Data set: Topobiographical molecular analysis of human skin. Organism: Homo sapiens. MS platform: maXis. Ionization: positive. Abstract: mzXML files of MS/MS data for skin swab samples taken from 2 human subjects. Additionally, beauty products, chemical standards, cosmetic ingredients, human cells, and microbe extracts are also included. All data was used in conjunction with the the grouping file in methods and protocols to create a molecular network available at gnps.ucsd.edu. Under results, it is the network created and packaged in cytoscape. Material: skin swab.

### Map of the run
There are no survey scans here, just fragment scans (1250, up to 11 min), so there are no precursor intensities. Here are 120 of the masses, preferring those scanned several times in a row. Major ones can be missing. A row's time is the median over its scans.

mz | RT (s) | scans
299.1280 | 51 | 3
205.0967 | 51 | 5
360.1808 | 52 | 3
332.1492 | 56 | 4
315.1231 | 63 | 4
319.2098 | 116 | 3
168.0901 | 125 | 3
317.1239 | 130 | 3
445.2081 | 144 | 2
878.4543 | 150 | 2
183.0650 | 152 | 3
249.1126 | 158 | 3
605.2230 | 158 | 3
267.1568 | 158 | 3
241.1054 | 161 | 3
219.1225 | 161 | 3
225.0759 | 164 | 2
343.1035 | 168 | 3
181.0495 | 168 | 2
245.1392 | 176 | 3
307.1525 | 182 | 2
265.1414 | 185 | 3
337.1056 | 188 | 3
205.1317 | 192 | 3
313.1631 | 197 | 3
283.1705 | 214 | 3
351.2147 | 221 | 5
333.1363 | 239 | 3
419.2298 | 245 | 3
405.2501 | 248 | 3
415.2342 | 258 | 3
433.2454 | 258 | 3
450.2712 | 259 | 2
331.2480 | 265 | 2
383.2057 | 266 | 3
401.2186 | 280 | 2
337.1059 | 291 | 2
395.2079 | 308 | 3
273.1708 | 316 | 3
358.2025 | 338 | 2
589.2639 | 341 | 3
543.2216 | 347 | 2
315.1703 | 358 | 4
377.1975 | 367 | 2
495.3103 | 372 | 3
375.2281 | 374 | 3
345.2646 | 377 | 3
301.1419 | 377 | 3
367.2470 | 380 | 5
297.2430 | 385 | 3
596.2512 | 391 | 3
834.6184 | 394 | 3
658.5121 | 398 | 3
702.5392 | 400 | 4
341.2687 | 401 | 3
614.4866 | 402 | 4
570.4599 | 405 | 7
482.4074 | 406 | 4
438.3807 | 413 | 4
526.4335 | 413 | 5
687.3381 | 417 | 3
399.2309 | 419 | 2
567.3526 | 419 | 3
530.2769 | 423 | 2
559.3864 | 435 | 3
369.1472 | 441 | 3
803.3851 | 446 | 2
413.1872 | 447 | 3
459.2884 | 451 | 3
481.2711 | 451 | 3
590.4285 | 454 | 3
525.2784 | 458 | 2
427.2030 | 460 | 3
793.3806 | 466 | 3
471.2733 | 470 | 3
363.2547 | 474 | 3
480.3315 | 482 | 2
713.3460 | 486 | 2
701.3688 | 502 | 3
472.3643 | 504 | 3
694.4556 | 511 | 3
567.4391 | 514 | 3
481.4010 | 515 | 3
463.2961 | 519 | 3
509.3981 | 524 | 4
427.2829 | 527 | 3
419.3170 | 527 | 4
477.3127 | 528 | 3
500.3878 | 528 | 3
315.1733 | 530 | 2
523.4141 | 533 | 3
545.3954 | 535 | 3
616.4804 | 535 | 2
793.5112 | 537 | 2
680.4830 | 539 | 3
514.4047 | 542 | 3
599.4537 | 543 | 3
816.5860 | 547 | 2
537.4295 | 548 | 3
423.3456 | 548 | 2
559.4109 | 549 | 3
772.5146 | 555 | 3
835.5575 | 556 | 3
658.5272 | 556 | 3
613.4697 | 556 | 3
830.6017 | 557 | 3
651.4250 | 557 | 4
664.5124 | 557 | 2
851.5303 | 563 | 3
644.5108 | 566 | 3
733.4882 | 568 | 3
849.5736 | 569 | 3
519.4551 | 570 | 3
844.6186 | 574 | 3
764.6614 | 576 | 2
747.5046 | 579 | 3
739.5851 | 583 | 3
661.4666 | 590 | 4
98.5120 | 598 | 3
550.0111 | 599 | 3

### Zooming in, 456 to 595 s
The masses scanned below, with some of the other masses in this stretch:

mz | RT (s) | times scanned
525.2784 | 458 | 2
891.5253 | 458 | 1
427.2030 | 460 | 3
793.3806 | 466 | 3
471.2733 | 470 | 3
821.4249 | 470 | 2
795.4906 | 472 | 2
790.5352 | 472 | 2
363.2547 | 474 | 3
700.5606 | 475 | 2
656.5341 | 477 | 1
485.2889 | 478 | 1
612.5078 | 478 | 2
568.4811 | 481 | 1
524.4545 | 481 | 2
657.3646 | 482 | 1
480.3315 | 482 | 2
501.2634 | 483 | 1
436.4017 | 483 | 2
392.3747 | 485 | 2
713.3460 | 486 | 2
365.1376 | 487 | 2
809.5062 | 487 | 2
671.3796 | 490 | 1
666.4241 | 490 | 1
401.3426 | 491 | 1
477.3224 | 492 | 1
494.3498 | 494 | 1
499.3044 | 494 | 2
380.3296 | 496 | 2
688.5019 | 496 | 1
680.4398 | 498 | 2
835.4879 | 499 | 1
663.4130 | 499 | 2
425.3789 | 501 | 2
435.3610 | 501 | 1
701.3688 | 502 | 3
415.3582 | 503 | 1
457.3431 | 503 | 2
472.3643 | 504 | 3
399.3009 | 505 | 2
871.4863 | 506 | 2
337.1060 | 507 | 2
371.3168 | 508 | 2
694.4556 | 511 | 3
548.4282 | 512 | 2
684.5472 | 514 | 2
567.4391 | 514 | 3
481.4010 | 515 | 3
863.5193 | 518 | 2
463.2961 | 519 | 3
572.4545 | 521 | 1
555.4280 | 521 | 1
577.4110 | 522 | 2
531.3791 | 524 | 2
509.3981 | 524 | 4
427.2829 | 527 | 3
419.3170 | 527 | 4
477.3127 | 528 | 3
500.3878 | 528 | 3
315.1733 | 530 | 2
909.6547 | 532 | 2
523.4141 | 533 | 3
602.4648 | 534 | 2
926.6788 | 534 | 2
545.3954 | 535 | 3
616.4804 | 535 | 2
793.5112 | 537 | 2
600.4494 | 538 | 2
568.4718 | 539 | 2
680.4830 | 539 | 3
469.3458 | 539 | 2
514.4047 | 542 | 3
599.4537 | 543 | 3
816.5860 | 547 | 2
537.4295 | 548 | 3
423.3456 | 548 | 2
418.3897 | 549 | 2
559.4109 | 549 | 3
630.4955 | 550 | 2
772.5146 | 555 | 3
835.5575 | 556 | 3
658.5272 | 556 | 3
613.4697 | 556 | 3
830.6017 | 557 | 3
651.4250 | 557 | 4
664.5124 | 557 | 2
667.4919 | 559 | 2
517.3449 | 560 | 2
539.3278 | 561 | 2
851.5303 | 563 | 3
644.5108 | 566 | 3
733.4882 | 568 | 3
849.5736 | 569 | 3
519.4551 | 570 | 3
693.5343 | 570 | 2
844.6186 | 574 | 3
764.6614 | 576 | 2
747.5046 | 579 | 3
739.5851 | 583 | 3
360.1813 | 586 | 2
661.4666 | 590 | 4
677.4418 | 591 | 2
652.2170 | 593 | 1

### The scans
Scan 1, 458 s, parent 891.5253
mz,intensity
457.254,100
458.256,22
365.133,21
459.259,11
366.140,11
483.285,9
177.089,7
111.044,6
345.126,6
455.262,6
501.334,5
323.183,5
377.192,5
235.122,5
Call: Ion C50H76NaO12+, likely [2M+Na]+ of C25H38O6; structure open. Estimated probability 0.90. Likely class: Benzene and substituted derivatives. Another ion of the same compound would help confirm this.
Peaks:
111.044 C6H7O2+

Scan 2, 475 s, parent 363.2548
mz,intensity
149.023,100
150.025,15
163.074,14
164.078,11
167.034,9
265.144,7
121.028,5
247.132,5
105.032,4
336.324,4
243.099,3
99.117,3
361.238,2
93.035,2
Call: Ion C22H35O4+, likely [M+H]+ of C22H34O4; structure open. Estimated probability 0.98. Likely class: Benzene and substituted derivatives.
Peaks:
105.032 C7H5O+
121.028 C7H5O2+
149.023 C8H5O3+
163.074 C10H11O2+
167.034 C8H7O4+
247.132 C15H19O3+
265.144 C15H21O4+
Ranked candidates for C22H34O4 [M+H]+:
0.09 diheptyl benzene-1,4-dicarboxylate, CCCCCCCOC(=O)c1ccc(C(=O)OCCCCCCC)cc1
0.05 bis(5-methylhexyl) benzene-1,4-dicarboxylate, CC(C)CCCCOC(=O)c1ccc(C(=O)OCCCCC(C)C)cc1
0.05 Diheptyl phthalate, CCCCCCCOC(=O)c1ccccc1C(=O)OCCCCCCC
0.05 bis(2,4-dimethylpentan-3-yl) benzene-1,4-dicarboxylate, CC(C)C(OC(=O)c1ccc(C(=O)OC(C(C)C)C(C)C)cc1)C(C)C
0.03 bis(2-methylhexyl) benzene-1,4-dicarboxylate, CCCCC(C)COC(=O)c1ccc(C(=O)OCC(C)CCCC)cc1
0.73 something else

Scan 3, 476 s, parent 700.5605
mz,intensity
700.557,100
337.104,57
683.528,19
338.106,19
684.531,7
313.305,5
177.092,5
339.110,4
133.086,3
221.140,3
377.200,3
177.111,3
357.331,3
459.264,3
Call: Ion C36H78NO11+, likely [M+NH4]+ of C36H74O11; structure open.

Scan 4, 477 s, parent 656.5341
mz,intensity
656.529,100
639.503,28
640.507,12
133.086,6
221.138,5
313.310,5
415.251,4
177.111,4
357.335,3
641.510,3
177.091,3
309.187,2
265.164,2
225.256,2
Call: Ion C34H74NO10+, likely [M+NH4]+ of C34H70O10; structure open. Estimated probability 0.80. Likely class: Organooxygen compounds.
Peaks:
225.256 C16H33+
265.164 C12H25O6+
309.187 C14H29O7+
313.310 C20H41O2+
357.335 C22H45O3+
415.251 C18H39O10+
639.503 C34H71O10+
656.529 C34H74NO10+ precursor
Ranked candidates for C34H70O10 [M+NH4]+:
0.51 CCCCCCCCCCCCCCCCOCCOCCOCCOCCOCCOCCOCCOCCOCCO
0.49 something else

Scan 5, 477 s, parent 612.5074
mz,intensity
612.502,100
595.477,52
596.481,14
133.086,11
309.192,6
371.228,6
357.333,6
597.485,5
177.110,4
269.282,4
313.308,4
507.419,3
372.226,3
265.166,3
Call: [M+NH4]+ of C32H66O9; a weak lead is CCCCCCCCCCCCCCCCOCCOCCOCCOCCOCCOCCOCCOCCO or something close to it. Estimated probability 0.55. Likely class: Organooxygen compounds.
Peaks:
269.282 C18H37O+
313.308 C20H41O2+
371.228 C16H35O9+
507.419 C28H59O7+
595.477 C32H67O9+
612.502 C32H70NO9+ precursor

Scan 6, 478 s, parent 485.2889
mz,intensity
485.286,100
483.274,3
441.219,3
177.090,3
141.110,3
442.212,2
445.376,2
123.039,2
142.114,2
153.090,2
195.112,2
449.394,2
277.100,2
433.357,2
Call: Composition C27H42NaO6+; not identified further. Another ion of the same compound would help confirm this.

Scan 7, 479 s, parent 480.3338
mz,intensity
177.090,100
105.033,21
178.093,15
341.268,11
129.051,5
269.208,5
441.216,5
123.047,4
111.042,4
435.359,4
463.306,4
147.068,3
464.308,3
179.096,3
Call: Ion C27H46NO6+, likely [M+NH4]+ of C27H42O6; structure open. Estimated probability 0.93.
Peaks:
105.033 C7H5O+
269.208 C16H29O3+
341.268 C20H37O4+

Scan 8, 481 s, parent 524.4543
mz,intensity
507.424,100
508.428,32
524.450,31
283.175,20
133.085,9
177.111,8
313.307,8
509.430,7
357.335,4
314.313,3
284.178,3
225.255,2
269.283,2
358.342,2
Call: [M+NH4]+ of C28H58O7; a weak lead is CCCCCCCCCCCCCCCCOCCOCCOCCOCCOCCOCCO or something close to it. Estimated probability 0.53. Likely class: Organooxygen compounds.
Peaks:
283.175 C12H27O7+
507.424 C28H59O7+
524.450 C28H62NO7+ precursor

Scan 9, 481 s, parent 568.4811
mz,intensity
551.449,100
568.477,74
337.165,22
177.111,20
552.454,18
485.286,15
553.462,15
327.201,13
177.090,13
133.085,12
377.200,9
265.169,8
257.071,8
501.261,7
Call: [M+NH4]+ of C30H62O8; a weak lead is CCCCCCCCCCCCCCCCOCCOCCOCCOCCOCCOCCOCCO or something close to it. A better scan would help confirm this. Estimated probability 0.53.
Peaks:
327.201 C14H31O8+
551.449 C30H63O8+
568.477 C30H66NO8+ precursor

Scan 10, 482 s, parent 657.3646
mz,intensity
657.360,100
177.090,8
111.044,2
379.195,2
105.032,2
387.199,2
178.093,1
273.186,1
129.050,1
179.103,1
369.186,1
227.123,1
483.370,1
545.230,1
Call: Ion C35H54NaO10+, likely [M+Na]+ of C35H54O10; structure open. Estimated probability 0.90. Likely class: Benzene and substituted derivatives. Another ion of the same compound would help confirm this.
Peaks:
111.044 C6H7O2+
129.050 C4H10NaO3+
179.103 C9H16NaO2+
227.123 C10H20NaO4+
273.186 C18H25O2+
483.370 C28H51O6+
545.230 C27H38NaO10+
657.360 C35H54NaO10+ precursor

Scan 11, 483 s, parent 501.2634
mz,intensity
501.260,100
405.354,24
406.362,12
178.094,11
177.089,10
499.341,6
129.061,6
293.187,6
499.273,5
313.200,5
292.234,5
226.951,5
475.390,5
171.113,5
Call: Elutes with scan 7, and together they fit one molecule, C27H42O6, as [M+NH4]+ there and [M+K]+ here. The ion is then C27H42KO6+.

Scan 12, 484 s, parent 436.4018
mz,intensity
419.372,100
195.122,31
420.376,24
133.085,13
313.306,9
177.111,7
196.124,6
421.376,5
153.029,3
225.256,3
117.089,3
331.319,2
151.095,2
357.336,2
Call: Ion C24H54NO5+, likely [M+NH4]+ of C24H50O5; structure open. Estimated probability 0.98. Likely class: Organooxygen compounds.
Peaks:
195.122 C8H19O5+
419.372 C24H51O5+
Ranked candidates for C24H50O5 [M+NH4]+:
0.50 2-[2-[2-(2-hexadecoxyethoxy)ethoxy]ethoxy]ethanol, CCCCCCCCCCCCCCCCOCCOCCOCCOCCO
0.50 something else

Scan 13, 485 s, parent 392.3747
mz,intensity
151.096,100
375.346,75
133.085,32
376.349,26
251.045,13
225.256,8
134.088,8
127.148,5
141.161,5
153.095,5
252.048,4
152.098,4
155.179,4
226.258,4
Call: Ion C22H50NO4+, likely [M+NH4]+ of C22H46O4; structure open. Estimated probability 0.94.
Peaks:
127.148 C9H19+
151.096 C6H15O4+
155.179 C11H23+
375.346 C22H47O4+
Ranked candidates for C22H46O4 [M+NH4]+:
0.29 2-[2-(2-hexadecoxyethoxy)ethoxy]ethanol, CCCCCCCCCCCCCCCCOCCOCCOCCO
0.12 2-[2-[2-(2-hexyldecoxy)ethoxy]ethoxy]ethanol, CCCCCCCCC(CCCCCC)COCCOCCOCCO
0.59 something else

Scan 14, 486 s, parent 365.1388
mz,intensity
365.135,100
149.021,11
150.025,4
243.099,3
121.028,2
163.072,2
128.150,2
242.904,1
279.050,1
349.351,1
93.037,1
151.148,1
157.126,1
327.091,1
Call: [M+Na]+ of C20H22O5; best candidate, uncertain: Di(propylene glycol) dibenzoate, CC(COCC(C)OC(=O)c1ccccc1)OC(=O)c1ccccc1. Estimated probability 0.54. Likely class: Benzene and substituted derivatives. Another ion of the same compound would help confirm this.
Peaks:
121.028 C7H5O2+
163.072 C8H12NaO2+
365.135 C20H22NaO5+ precursor

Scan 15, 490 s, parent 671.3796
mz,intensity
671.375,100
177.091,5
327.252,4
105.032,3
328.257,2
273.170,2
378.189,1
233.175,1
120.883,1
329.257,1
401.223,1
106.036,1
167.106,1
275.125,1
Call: Ion C36H56NaO10+, likely [M+Na]+ of C36H56O10; structure open. Another ion of the same compound would help confirm this. Estimated probability 0.77.
Peaks:
167.106 C10H15O2+
233.175 C12H25O4+
273.170 C14H25O5+
401.223 C22H34NaO5+
671.375 C36H56NaO10+ precursor

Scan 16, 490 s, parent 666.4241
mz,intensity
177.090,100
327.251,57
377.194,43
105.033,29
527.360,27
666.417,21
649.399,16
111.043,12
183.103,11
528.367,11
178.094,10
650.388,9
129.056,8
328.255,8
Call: Elutes with scan 15, and the two masses fit one molecule, C36H56O10, as [M+Na]+ there and [M+NH4]+ here. That would make the ion C36H60NO10+.
Peaks:
105.033 C7H5O+
111.043 C6H7O2+
327.251 C19H35O4+
377.194 C21H29O6+
527.360 C29H51O8+
649.399 C36H57O10+
650.388 C35H56NO10+
666.417 C36H60NO10+ precursor

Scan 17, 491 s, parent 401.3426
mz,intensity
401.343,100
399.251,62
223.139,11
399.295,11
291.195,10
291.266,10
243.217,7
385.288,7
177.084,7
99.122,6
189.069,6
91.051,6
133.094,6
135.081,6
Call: Best ion formula, uncertain: C27H45O2+. A better scan would help confirm this.

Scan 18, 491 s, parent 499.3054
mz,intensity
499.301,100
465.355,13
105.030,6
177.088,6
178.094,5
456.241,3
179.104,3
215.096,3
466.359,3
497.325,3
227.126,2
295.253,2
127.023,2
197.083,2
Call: Best ion formula, uncertain: C28H44NaO6+. Another ion of the same compound would help confirm this.

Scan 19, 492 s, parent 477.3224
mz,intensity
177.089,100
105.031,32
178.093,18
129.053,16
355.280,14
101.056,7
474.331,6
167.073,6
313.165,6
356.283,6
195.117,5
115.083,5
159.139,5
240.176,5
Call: Best ion formula, uncertain: C28H45O6+. Another ion of the same compound would help confirm this. Estimated probability 0.82.
Peaks:
105.031 C7H5O+
129.053 C6H9O3+
159.139 C9H19O2+
195.117 C15H15+
313.165 C16H25O6+
355.280 C21H39O4+

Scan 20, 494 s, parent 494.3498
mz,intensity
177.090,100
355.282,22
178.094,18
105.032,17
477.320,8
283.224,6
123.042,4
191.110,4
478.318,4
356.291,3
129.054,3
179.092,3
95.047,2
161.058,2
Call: Ion C28H48NO6+, likely [M+NH4]+ of C28H44O6; structure open. Estimated probability 0.94.
Peaks:
105.032 C7H5O+
123.042 C7H7O2+
283.224 C17H31O3+
355.282 C21H39O4+
477.320 C28H45O6+

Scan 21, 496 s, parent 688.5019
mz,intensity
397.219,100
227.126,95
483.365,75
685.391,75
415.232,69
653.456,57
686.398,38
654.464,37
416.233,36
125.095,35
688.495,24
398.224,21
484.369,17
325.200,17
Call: Composition C37H70NO10+; not identified further. Estimated probability 0.96. Likely class: Glycerolipids.
Peaks:
125.095 C8H13O+
227.126 C12H19O4+
325.200 C18H29O5+
415.232 C21H35O8+
483.365 C28H51O6+
653.456 C37H65O9+
688.495 C37H70NO10+ precursor

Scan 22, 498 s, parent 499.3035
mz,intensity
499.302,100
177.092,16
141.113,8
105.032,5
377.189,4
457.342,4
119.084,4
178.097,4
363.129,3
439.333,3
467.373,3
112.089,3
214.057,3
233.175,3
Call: Appears at about the same time as scan 20, and together they fit one molecule, C28H44O6, as [M+NH4]+ there and [M+Na]+ here. So this ion is probably C28H44NaO6+.
Peaks:
119.084 C9H11+
233.175 C12H25O4+
377.189 C19H30NaO6+
499.302 C28H44NaO6+ precursor

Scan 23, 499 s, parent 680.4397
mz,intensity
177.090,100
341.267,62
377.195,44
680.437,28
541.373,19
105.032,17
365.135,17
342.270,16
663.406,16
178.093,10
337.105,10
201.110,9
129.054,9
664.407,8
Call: Ion C37H62NO10+, likely [M+NH4]+ of C37H58O10; structure open. Estimated probability 0.84.
Peaks:
105.032 C7H5O+
129.054 C6H9O3+
201.110 C10H17O4+
337.105 C20H17O5+
341.267 C20H37O4+
377.195 C21H29O6+
541.373 C30H53O8+
663.406 C37H59O10+
664.407 C36H58NO10+
680.437 C37H62NO10+ precursor

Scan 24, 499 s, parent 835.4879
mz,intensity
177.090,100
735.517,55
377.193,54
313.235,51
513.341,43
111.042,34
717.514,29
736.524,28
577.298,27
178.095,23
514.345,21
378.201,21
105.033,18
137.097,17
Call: Ion C45H71O14+, likely [M+H]+ of C45H70O14; structure open. Estimated probability 0.76.
Peaks:
105.033 C7H5O+
111.042 C6H7O2+
137.097 C9H13O+
313.235 C18H33O4+
377.193 C21H29O6+
513.341 C28H49O8+
577.298 C31H45O10+

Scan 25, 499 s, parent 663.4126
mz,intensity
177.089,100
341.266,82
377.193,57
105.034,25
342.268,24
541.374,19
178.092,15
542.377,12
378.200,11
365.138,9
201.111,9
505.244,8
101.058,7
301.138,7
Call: Comes out with scan 23, and the two masses fit one molecule, C37H58O10, as [M+NH4]+ there and [M+H]+ here. So this ion is probably C37H59O10+.
Peaks:
101.058 C5H9O2+
105.034 C7H5O+
201.111 C10H17O4+
341.266 C20H37O4+
365.138 C15H25O10+
377.193 C21H29O6+
505.244 C27H37O9+
541.374 C30H53O8+

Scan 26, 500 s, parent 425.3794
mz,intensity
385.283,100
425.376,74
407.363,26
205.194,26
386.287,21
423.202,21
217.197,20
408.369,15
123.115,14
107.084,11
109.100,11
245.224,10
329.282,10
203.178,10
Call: Composition C30H49O+; not identified further.

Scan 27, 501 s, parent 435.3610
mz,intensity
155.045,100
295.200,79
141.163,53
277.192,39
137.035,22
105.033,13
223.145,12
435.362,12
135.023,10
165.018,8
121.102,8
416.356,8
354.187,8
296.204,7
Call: Best ion formula, uncertain: C24H52O4P+. Estimated probability 0.75.
Peaks:
121.102 C9H13+
137.035 C4H10O3P+
141.163 C10H21+
155.045 C4H12O4P+
277.192 C14H30O3P+
295.200 C14H32O4P+
435.362 C24H52O4P+ precursor

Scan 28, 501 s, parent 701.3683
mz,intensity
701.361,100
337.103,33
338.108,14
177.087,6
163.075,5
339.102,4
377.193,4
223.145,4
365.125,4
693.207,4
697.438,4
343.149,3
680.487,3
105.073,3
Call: Appears at about the same time as scan 23, and the two masses fit one molecule, C37H58O10, as [M+NH4]+ there and [M+K]+ here. The ion is then C37H58KO10+.
Peaks:
163.075 C10H11O2+
701.361 C37H58KO10+ precursor

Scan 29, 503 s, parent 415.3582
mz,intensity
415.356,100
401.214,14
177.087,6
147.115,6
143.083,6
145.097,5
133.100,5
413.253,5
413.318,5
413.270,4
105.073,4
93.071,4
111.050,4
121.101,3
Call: Best ion formula, uncertain: C28H47O2+.

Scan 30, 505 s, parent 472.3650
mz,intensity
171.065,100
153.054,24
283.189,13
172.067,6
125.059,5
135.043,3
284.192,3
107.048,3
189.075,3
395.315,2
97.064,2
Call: Ion C26H50NO6+, likely [M+NH4]+ of C26H46O6; structure open. Estimated probability 0.91.
Peaks:
125.059 C7H9O2+
153.054 C8H9O3+
171.065 C8H11O4+
283.189 C16H27O4+

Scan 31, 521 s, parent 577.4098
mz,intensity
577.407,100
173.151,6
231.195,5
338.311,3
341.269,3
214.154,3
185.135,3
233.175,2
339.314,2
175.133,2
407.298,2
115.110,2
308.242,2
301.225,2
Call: Ion C32H58NaO7+, likely [M+Na]+ of C32H58O7; structure open. Another ion of the same compound would help confirm this. Estimated probability 0.91.
Peaks:
115.110 C7H15O+
173.151 C10H21O2+
175.133 C9H19O3+
231.195 C13H27O3+
233.175 C12H25O4+
341.269 C20H37O4+
407.298 C21H43O7+
577.407 C32H58NaO7+ precursor

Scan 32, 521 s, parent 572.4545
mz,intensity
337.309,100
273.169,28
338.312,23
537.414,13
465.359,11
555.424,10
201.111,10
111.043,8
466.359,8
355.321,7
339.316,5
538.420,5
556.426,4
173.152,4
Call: Elutes with scan 31, and the two masses fit one molecule, C32H58O7, as [M+Na]+ there and [M+NH4]+ here. That would make the ion C32H62NO7+.
Peaks:
111.043 C6H7O2+
201.111 C10H17O4+
273.169 C14H25O5+
337.309 C22H41O2+
355.321 C22H43O3+
537.414 C32H57O6+
555.424 C32H59O7+

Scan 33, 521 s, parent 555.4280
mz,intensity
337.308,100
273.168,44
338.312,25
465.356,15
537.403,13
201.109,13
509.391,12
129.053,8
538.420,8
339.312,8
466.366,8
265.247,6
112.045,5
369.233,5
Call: Comes out with scan 31, and the two masses fit one molecule, C32H58O7, as [M+Na]+ there and [M+H]+ here. That would make the ion C32H59O7+.
Peaks:
129.053 C6H9O3+
201.109 C10H17O4+
273.168 C14H25O5+
337.308 C22H41O2+
465.356 C28H49O5+

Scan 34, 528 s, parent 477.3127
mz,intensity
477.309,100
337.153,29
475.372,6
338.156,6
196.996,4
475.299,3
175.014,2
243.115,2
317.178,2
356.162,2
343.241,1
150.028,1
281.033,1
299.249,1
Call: Ion C26H47NaO4P+, likely [M+Na]+ of C26H47O4P; structure open. Estimated probability 0.90.
Peaks:
196.996 C6H7NaO4P+
337.153 C16H27NaO4P+
477.309 C26H47NaO4P+ precursor
Ranked candidates for C26H47O4P [M+Na]+:
0.41 bis(8-methylnonyl) phenyl phosphate, CC(C)CCCCCCCOP(=O)(OCCCCCCCC(C)C)Oc1ccccc1
0.22 didecyl phenyl phosphate, CCCCCCCCCCOP(=O)(OCCCCCCCCCC)Oc1ccccc1
0.05 (4-hydroxyphenyl) bis(8-methylnonyl) phosphite, CC(C)CCCCCCCOP(OCCCCCCCC(C)C)Oc1ccc(O)cc1
0.32 something else

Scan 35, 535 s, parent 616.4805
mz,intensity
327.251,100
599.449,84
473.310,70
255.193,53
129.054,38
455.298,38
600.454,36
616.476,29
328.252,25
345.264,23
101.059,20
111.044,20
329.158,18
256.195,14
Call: Ion C34H66NO8+, likely [M+NH4]+ of C34H62O8; structure open. Estimated probability 0.97. Likely class: Fatty Acyls.
Peaks:
101.059 C5H9O2+
111.044 C6H7O2+
129.054 C6H9O3+
255.193 C15H27O3+
327.251 C19H35O4+
329.158 C16H25O7+
345.264 C19H37O5+
473.310 C25H45O8+
599.449 C34H63O8+
616.476 C34H66NO8+ precursor

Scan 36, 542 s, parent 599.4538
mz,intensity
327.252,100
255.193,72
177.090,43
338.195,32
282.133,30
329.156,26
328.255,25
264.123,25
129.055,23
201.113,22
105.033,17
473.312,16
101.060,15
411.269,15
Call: Ion C34H63O8+, likely [M+H]+ of C34H62O8; structure open. Estimated probability 0.92. Likely class: Fatty Acyls.
Peaks:
101.060 C5H9O2+
105.033 C7H5O+
129.055 C6H9O3+
201.113 C10H17O4+
255.193 C15H27O3+
327.252 C19H35O4+
329.156 C16H25O7+
411.269 C23H39O6+
473.312 C25H45O8+

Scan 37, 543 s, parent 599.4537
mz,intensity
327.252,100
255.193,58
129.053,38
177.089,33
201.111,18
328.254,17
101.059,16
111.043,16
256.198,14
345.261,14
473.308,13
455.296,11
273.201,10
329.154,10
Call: Ion C34H63O8+, likely [M+H]+ of C34H62O8; structure open. Estimated probability 0.93. Likely class: Fatty Acyls.
Peaks:
101.059 C5H9O2+
111.043 C6H7O2+
129.053 C6H9O3+
201.111 C10H17O4+
255.193 C15H27O3+
327.252 C19H35O4+
345.261 C19H37O5+
455.296 C25H43O7+
473.308 C25H45O8+

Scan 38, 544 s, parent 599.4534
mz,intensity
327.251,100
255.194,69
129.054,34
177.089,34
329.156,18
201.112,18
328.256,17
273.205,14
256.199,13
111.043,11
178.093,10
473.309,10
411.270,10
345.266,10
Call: Ion C34H63O8+, likely [M+H]+ of C34H62O8; structure open. Estimated probability 0.91. Likely class: Fatty Acyls.
Peaks:
111.043 C6H7O2+
129.054 C6H9O3+
201.112 C10H17O4+
255.194 C15H27O3+
273.205 C15H29O4+
327.251 C19H35O4+
329.156 C16H25O7+
411.270 C23H39O6+
473.309 C25H45O8+

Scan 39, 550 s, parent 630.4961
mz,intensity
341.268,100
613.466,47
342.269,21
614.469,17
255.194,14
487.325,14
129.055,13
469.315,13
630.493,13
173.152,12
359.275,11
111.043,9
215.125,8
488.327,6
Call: Ion C35H68NO8+, likely [M+NH4]+ of C35H64O8; structure open. Estimated probability 0.92.
Peaks:
111.043 C6H7O2+
129.055 C6H9O3+
173.152 C10H21O2+
215.125 C11H19O4+
255.194 C15H27O3+
341.268 C20H37O4+
359.275 C20H39O5+
487.325 C26H47O8+
613.466 C35H65O8+
630.493 C35H68NO8+ precursor

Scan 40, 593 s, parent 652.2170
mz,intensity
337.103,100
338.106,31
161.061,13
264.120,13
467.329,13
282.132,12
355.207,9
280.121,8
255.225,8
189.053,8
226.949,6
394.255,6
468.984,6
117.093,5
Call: Best ion formula, uncertain: C36H36NaO10+. What was isolated is the M+1 isotope of that ion. Estimated probability 0.69.

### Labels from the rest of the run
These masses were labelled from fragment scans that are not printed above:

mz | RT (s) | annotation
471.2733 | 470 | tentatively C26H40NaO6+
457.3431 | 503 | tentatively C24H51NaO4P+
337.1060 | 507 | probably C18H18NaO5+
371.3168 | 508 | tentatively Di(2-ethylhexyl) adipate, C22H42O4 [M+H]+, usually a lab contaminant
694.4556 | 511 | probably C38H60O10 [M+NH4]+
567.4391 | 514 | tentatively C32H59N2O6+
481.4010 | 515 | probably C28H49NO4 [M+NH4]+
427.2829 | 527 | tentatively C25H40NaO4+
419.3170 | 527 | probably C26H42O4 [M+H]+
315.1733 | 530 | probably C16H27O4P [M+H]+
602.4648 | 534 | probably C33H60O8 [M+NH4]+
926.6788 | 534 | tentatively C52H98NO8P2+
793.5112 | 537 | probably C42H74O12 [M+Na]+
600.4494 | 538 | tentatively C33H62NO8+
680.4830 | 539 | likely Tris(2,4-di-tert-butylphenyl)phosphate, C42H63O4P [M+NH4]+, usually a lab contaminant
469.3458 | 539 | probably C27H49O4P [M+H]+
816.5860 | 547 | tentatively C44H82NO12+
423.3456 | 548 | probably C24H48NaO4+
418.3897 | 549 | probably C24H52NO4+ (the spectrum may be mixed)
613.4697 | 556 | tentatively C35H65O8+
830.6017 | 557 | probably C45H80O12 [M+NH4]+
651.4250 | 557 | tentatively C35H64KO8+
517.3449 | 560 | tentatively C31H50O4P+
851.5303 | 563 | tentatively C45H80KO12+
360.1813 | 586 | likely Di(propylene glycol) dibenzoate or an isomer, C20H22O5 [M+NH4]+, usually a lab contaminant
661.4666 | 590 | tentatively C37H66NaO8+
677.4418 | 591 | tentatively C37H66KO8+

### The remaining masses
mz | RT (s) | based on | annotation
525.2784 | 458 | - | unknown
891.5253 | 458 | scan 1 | probably C25H38O6 [2M+Na]+
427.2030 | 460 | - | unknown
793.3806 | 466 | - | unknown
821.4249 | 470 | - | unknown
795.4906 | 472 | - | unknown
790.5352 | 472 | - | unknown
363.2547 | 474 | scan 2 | probably C22H34O4 [M+H]+
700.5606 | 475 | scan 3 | probably C36H74O11 [M+NH4]+, in a PEG-type series, so probably a contaminant
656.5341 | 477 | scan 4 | probably C34H70O10 [M+NH4]+, in a PEG-type series, so probably a contaminant
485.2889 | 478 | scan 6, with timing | probably [M+Na]+ of the molecule that gives 480.3315 (C27H42O6)
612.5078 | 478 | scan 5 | tentatively CCCCCCCCCCCCCCCCOCCOCCOCCOCCOCCOCCOCCOCCO or an isomer, C32H66O9 [M+NH4]+, usually a lab contaminant
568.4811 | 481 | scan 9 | tentatively CCCCCCCCCCCCCCCCOCCOCCOCCOCCOCCOCCOCCO or an isomer, C30H62O8 [M+NH4]+, usually a lab contaminant
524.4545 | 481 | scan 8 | tentatively CCCCCCCCCCCCCCCCOCCOCCOCCOCCOCCOCCO or an isomer, C28H58O7 [M+NH4]+, usually a lab contaminant
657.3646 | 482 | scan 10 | probably C35H54O10 [M+Na]+
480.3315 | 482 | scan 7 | probably C27H42O6 [M+NH4]+
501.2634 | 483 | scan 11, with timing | probably [M+K]+ of the molecule that gives 480.3315 (C27H42O6)
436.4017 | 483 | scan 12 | probably C24H50O5 [M+NH4]+
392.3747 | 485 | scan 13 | probably C22H46O4 [M+NH4]+
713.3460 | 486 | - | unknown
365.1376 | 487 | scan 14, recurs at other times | tentatively Di(propylene glycol) dibenzoate, C20H22O5 [M+Na]+, usually a lab contaminant (perhaps background, or a peak's tail)
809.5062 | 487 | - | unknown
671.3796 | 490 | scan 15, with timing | probably [M+Na]+ of the molecule that gives 666.4241 (C36H56O10)
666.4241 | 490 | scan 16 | probably C36H56O10 [M+NH4]+
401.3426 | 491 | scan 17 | tentatively C27H45O2+
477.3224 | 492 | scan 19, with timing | probably [M+H]+ of the molecule that gives 494.3498 (C28H44O6)
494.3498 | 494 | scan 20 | probably C28H44O6 [M+NH4]+
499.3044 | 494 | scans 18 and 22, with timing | probably [M+Na]+ of the molecule that gives 494.3498 (C28H44O6)
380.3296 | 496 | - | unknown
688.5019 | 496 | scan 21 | C37H70NO10+
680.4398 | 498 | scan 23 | probably C37H58O10 [M+NH4]+
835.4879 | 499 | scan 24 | probably C45H70O14 [M+H]+
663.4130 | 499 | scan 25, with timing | probably [M+H]+ of the molecule that gives 680.4398 (C37H58O10)
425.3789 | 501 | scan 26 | probably C30H49O+
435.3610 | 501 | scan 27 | tentatively C24H52O4P+
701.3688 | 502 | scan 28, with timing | probably [M+K]+ of the molecule that gives 680.4398 (C37H58O10)
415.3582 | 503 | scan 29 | tentatively C28H47O2+
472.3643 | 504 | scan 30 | probably C26H46O6 [M+NH4]+
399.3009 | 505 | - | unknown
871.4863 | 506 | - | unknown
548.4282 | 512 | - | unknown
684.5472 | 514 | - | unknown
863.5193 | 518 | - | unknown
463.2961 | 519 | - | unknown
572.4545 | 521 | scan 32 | probably C32H58O7 [M+NH4]+
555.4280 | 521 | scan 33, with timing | probably [M+H]+ of the molecule that gives 572.4545 (C32H58O7)
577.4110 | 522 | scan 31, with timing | probably [M+Na]+ of the molecule that gives 572.4545 (C32H58O7)
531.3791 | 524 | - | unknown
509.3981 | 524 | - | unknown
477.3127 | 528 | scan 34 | probably C26H47O4P [M+Na]+
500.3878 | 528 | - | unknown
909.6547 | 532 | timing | probably [2M+H]+ of the molecule that gives 477.3127 (C26H47O4P)
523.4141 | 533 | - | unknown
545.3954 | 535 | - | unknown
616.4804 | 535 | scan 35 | probably C34H62O8 [M+NH4]+
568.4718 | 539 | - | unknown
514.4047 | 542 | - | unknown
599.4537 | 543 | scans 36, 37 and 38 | probably C34H62O8 [M+H]+
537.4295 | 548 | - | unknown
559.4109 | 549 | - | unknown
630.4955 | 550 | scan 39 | probably C35H64O8 [M+NH4]+
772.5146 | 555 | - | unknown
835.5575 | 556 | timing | probably [M+Na]+ of the molecule that gives 830.6017 (C45H80O12)
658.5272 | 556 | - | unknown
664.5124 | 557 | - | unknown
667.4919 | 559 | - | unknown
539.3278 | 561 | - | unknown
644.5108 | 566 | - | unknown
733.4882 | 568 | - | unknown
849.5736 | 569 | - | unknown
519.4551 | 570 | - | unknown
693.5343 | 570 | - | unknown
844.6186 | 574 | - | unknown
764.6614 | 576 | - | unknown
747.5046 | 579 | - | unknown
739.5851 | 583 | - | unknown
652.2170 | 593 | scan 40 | perhaps an isotope peak of C36H36NaO10+

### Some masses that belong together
- At 482 s, 3 masses probably come from one molecule, C27H42O6: 480.3315 [M+NH4]+, 485.2889 [M+Na]+ and 501.2634 [M+K]+.
- At 490 s, 2 masses probably come from one molecule, C36H56O10: 666.4241 [M+NH4]+ and 671.3796 [M+Na]+.
- At 494 s, 3 masses probably come from one molecule, C28H44O6: 494.3498 [M+NH4]+, 477.3224 [M+H]+ and 499.3044 [M+Na]+.
- At 498 s, 3 masses probably come from one molecule, C37H58O10: 680.4398 [M+NH4]+, 663.4130 [M+H]+ and 701.3688 [M+K]+.
- At 521 s, 3 masses probably come from one molecule, C32H58O7: 572.4545 [M+NH4]+, 555.4280 [M+H]+ and 577.4110 [M+Na]+.
- At 528 s, 2 masses probably come from one molecule, C26H47O4P: 477.3127 [M+Na]+ and 909.6547 [2M+H]+.
- At 557 s, 2 masses probably come from one molecule, C45H80O12: 830.6017 [M+NH4]+ and 835.5575 [M+Na]+.